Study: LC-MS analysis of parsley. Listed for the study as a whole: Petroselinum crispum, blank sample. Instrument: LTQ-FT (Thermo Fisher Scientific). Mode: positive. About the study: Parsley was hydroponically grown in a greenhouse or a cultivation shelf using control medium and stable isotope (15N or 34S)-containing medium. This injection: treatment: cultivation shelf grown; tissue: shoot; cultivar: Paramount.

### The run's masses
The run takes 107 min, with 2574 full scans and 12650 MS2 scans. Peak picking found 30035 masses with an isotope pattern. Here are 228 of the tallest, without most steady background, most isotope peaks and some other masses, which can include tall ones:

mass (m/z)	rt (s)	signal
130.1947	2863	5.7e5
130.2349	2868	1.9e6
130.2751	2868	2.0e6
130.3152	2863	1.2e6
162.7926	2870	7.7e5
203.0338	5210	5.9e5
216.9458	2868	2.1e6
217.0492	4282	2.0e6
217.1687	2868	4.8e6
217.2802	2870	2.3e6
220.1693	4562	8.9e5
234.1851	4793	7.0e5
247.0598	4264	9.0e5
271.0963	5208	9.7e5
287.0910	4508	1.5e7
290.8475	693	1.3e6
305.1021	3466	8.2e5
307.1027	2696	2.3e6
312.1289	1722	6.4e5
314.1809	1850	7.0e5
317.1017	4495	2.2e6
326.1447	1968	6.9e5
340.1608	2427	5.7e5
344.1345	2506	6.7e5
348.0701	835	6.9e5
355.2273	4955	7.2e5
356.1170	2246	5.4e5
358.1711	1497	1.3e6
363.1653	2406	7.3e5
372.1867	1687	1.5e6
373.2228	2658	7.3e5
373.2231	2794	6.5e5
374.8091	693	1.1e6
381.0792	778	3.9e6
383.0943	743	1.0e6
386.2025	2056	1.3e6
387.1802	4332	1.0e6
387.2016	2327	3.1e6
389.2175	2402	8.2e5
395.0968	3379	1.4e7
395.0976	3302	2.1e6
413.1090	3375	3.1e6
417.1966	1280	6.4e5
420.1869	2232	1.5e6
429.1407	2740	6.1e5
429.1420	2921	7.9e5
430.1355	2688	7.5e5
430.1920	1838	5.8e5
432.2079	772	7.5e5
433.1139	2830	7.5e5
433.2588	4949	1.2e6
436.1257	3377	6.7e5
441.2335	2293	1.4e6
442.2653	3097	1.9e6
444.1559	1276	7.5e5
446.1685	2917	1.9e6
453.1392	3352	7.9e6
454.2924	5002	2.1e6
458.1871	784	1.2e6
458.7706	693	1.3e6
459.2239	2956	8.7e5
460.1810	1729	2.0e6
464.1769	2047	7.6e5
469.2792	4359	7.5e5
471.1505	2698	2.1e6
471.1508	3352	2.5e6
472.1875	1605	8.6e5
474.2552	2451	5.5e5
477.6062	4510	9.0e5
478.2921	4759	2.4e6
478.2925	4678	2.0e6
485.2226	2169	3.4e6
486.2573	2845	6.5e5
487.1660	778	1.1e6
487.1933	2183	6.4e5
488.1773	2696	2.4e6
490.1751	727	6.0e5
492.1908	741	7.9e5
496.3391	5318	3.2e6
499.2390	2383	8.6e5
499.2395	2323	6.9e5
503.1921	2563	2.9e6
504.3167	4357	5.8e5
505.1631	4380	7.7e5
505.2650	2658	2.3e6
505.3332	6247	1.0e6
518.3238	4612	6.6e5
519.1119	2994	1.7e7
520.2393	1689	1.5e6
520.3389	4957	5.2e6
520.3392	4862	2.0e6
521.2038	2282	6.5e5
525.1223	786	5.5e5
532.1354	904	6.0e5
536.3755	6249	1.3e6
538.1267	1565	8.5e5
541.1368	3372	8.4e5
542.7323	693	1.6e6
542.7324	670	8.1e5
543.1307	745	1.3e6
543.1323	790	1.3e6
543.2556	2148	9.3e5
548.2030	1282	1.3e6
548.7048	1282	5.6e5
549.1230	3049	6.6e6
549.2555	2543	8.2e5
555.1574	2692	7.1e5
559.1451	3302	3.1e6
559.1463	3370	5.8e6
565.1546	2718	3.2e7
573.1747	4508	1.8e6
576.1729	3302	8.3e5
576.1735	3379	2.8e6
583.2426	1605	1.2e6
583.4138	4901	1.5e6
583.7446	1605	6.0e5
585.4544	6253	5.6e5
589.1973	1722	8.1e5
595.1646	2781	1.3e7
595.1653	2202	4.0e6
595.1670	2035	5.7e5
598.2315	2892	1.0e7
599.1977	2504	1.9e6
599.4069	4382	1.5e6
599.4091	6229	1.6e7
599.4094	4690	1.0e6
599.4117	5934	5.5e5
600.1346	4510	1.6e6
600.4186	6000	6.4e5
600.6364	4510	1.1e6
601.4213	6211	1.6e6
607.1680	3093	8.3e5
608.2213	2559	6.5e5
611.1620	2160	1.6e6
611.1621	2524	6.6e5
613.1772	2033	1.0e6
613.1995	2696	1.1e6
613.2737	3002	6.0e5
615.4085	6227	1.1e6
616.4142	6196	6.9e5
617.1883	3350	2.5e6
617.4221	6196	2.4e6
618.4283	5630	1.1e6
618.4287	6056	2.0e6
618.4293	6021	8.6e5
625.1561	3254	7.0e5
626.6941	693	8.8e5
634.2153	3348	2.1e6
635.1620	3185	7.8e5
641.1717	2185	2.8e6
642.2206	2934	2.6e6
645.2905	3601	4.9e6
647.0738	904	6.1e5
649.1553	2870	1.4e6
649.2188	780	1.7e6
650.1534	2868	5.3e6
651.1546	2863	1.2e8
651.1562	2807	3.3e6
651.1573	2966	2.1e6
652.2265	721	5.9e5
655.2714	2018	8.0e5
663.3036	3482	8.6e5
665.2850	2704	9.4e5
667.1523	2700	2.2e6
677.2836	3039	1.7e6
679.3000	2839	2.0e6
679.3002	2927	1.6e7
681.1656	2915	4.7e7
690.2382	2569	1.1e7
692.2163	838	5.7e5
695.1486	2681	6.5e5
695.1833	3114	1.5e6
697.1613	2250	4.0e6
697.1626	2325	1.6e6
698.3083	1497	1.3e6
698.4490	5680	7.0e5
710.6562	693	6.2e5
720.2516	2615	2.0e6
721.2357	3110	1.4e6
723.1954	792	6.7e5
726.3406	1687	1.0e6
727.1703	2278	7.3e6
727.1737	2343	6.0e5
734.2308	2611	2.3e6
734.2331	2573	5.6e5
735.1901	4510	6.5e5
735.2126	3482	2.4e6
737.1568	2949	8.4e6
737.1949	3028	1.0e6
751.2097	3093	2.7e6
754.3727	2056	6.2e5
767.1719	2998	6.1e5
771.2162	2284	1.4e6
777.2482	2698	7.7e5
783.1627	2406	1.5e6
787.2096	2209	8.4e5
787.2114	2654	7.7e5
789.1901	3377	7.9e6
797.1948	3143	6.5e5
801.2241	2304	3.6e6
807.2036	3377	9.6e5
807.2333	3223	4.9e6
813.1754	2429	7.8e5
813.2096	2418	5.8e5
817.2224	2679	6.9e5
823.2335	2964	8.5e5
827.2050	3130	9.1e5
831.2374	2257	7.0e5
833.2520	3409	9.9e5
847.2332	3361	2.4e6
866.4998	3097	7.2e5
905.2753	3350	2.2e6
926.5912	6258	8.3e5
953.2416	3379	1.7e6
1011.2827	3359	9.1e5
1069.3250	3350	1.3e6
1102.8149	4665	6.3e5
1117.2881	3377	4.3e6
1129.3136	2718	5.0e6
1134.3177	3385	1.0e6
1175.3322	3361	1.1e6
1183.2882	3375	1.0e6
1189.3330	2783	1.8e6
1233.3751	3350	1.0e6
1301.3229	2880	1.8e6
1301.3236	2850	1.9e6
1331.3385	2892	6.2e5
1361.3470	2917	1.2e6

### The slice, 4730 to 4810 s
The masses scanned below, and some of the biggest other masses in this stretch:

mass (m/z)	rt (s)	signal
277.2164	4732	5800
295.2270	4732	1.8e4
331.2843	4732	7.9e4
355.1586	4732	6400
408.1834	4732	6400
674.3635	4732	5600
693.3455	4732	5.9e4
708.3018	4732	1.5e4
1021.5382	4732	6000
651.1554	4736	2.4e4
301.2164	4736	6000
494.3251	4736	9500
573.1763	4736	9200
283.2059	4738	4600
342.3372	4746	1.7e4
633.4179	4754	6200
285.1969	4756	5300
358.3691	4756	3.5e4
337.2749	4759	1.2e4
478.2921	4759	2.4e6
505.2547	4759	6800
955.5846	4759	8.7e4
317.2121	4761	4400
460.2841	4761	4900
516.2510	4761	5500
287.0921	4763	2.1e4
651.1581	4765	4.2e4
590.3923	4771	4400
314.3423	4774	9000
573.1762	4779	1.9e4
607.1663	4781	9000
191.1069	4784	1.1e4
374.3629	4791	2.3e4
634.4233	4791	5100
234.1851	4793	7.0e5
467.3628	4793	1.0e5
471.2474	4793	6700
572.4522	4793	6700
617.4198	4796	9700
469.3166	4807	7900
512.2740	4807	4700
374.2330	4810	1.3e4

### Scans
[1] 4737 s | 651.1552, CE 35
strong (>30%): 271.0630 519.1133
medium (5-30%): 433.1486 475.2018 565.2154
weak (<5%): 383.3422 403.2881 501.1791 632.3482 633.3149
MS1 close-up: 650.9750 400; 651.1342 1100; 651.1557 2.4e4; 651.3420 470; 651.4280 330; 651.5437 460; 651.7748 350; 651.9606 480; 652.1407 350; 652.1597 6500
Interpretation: Ion formula probably C29H31O17+. Some main peaks are unassigned, so the spectrum may be mixed.

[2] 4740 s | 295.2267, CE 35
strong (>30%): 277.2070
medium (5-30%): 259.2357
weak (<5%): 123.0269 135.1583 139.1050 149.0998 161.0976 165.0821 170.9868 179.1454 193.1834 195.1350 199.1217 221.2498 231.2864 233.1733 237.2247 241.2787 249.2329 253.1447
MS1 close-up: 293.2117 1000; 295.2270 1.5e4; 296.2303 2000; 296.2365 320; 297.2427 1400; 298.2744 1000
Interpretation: Ion formula probably C18H31O3+. This scan alone may not settle the call. Some main peaks are unassigned, so the spectrum may be mixed.

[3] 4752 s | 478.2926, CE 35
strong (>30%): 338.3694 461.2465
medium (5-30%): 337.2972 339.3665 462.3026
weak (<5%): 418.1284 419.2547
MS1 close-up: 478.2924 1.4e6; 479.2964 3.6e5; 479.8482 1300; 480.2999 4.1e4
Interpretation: Ion formula probably C23H45NO7P+. Some main peaks are unassigned, so the spectrum may be mixed.

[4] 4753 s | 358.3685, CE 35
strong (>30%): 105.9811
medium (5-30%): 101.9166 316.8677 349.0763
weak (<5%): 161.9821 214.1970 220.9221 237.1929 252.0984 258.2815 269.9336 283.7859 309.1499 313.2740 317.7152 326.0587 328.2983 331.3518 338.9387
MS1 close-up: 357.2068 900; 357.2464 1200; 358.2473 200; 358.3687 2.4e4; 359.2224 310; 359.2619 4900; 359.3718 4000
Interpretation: Ion formula probably C22H48NO2+. Some main peaks are unassigned, so the spectrum may be mixed.

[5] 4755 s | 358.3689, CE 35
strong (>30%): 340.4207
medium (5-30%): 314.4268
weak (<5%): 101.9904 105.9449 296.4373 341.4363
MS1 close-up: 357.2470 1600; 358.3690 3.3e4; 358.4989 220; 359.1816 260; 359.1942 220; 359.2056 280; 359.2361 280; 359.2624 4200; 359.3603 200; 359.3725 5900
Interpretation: The ion is C22H48NO2+. This scan alone may not settle the call. Some main peaks are unassigned, so the spectrum may be mixed.

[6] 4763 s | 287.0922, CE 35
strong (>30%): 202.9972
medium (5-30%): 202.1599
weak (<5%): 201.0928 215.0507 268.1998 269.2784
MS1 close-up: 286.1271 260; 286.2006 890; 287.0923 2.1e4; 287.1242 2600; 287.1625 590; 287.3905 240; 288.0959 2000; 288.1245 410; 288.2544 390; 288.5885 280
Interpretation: Ranked ion formulas (unconfirmed): C16H15O5+, score 0.34.

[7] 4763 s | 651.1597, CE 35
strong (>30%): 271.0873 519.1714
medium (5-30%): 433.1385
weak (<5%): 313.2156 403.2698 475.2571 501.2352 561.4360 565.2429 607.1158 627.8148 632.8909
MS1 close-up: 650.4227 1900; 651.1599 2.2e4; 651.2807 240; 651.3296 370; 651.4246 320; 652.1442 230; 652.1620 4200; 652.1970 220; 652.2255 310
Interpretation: Ranked ion formulas (unconfirmed): C26H37O15P2+, score 0.53. If right, neutral C26H36O15P2, [M+H]+.

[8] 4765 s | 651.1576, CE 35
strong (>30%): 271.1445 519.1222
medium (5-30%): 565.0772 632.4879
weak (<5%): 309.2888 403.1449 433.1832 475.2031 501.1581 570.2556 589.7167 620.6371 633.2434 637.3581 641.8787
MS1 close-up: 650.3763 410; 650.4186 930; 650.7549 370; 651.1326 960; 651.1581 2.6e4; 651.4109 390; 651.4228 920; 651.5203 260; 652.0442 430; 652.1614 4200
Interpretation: Ranked ion formulas (unconfirmed): C21H37N2O17P2+, score 0.09.

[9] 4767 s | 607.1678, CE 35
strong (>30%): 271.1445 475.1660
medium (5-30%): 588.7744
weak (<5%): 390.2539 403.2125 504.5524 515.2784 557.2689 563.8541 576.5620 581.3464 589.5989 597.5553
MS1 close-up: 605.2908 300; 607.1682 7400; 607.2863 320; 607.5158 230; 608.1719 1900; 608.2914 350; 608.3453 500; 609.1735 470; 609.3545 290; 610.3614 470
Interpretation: Ranked ion formulas (unconfirmed): C38H27N2O4S+, score 0.29; C32H28N2NaO9+, score 0.12.

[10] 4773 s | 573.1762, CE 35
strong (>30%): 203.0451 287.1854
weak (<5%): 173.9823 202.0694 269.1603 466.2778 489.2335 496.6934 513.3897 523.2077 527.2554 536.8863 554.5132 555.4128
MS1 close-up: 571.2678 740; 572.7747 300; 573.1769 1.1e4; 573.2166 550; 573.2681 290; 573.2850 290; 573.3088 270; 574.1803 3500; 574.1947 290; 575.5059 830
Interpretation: Ranked ion formulas (unconfirmed): C20H33N2O17+, score 0.22.

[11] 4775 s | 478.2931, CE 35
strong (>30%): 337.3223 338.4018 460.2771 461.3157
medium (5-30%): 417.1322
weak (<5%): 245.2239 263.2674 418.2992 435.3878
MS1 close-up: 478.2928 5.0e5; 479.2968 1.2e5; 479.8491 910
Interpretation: Ion formula probably C23H45NO7P+. This scan alone may not settle the call. Some main peaks are unassigned, so the spectrum may be mixed.

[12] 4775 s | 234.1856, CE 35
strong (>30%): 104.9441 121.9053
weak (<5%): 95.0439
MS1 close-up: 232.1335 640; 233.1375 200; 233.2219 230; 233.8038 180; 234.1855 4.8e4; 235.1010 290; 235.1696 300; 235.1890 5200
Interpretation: Ion formula probably C15H24NO+. This scan alone may not settle the call. Some main peaks are unassigned, so the spectrum may be mixed.

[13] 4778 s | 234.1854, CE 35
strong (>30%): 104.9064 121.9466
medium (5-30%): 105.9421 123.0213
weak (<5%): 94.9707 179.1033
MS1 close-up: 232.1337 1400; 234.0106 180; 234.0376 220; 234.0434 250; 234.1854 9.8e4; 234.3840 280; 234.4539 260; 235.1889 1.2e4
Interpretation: Ion formula probably C15H24NO+. This scan alone may not settle the call. Some main peaks are unassigned, so the spectrum may be mixed.

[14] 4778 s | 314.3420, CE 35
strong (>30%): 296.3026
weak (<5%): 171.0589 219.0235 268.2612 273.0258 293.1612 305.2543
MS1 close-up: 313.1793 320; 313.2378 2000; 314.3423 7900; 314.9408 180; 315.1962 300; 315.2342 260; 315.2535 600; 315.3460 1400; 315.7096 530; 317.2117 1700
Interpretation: Ion formula probably C20H44NO+. This scan alone may not settle the call. Some main peaks are unassigned, so the spectrum may be mixed.

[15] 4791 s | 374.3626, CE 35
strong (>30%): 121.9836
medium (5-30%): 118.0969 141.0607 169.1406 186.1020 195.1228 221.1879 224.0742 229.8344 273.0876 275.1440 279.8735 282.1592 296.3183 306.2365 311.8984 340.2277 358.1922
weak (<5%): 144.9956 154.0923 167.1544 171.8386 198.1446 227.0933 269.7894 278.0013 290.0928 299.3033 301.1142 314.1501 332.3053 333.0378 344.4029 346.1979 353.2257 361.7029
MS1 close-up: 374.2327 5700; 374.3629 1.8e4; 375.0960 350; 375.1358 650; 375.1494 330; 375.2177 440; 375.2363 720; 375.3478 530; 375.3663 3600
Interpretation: Ion formula probably C22H48NO3+. This scan alone may not settle the call. Some main peaks are unassigned, so the spectrum may be mixed.

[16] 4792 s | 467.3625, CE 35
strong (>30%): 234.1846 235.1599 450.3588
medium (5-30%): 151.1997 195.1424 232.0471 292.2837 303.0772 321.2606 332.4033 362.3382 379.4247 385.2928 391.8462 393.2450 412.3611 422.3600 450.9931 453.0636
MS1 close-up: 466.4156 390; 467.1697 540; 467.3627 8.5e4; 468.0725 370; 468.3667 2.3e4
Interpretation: The ion at 234.1846 would be the monomer if this is a proton-bound dimer. Ranked ion formulas (unconfirmed): C22H51N4O4S+, score 0.20.

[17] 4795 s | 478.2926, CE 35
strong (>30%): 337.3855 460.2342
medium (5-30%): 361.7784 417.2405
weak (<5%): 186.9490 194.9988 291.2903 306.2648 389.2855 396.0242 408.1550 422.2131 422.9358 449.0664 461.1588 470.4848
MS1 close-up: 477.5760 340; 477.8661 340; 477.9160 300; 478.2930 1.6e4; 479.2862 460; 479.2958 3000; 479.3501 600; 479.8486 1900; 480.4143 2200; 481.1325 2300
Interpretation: Ion formula probably C23H45NO7P+. This scan alone may not settle the call. Some main peaks are unassigned, so the spectrum may be mixed.

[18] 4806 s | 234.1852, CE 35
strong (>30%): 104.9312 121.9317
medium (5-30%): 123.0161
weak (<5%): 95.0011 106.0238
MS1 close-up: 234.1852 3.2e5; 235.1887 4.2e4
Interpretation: Ion formula probably C15H24NO+. Some main peaks are unassigned, so the spectrum may be mixed.

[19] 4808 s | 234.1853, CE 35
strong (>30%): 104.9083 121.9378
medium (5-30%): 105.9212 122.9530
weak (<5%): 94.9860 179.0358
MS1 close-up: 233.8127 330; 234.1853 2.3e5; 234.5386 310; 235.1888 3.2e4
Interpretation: Ion formula probably C15H24NO+. Some main peaks are unassigned, so the spectrum may be mixed.

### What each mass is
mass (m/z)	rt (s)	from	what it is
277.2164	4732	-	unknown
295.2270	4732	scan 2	tentatively C18H31O3+ (the spectrum may be mixed)
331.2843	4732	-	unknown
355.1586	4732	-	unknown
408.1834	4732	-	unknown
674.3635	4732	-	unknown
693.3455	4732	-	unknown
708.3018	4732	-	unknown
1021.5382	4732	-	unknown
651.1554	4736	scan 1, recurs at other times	tentatively C29H31O17+ (the spectrum may be mixed) (perhaps background, or a peak's tail)
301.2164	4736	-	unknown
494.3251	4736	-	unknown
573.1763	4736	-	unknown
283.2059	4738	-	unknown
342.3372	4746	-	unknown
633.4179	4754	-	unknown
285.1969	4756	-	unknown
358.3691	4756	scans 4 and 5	tentatively C22H48NO2+ (the spectrum may be mixed)
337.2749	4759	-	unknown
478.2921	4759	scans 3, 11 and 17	tentatively C23H45NO7P+ (the spectrum may be mixed)
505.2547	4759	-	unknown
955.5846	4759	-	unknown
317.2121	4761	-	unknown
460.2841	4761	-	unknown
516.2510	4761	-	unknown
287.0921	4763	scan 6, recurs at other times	unknown (perhaps background, or a peak's tail)
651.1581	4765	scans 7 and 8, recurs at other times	unknown (perhaps background, or a peak's tail)
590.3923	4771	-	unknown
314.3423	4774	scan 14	tentatively C20H44NO+ (the spectrum may be mixed)
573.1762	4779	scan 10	unknown
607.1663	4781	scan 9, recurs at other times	unknown (perhaps background, or a peak's tail)
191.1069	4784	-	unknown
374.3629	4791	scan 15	tentatively C22H48NO3+ (the spectrum may be mixed)
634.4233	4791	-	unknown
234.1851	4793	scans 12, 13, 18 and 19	tentatively C15H24NO+ (the spectrum may be mixed)
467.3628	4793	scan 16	unknown
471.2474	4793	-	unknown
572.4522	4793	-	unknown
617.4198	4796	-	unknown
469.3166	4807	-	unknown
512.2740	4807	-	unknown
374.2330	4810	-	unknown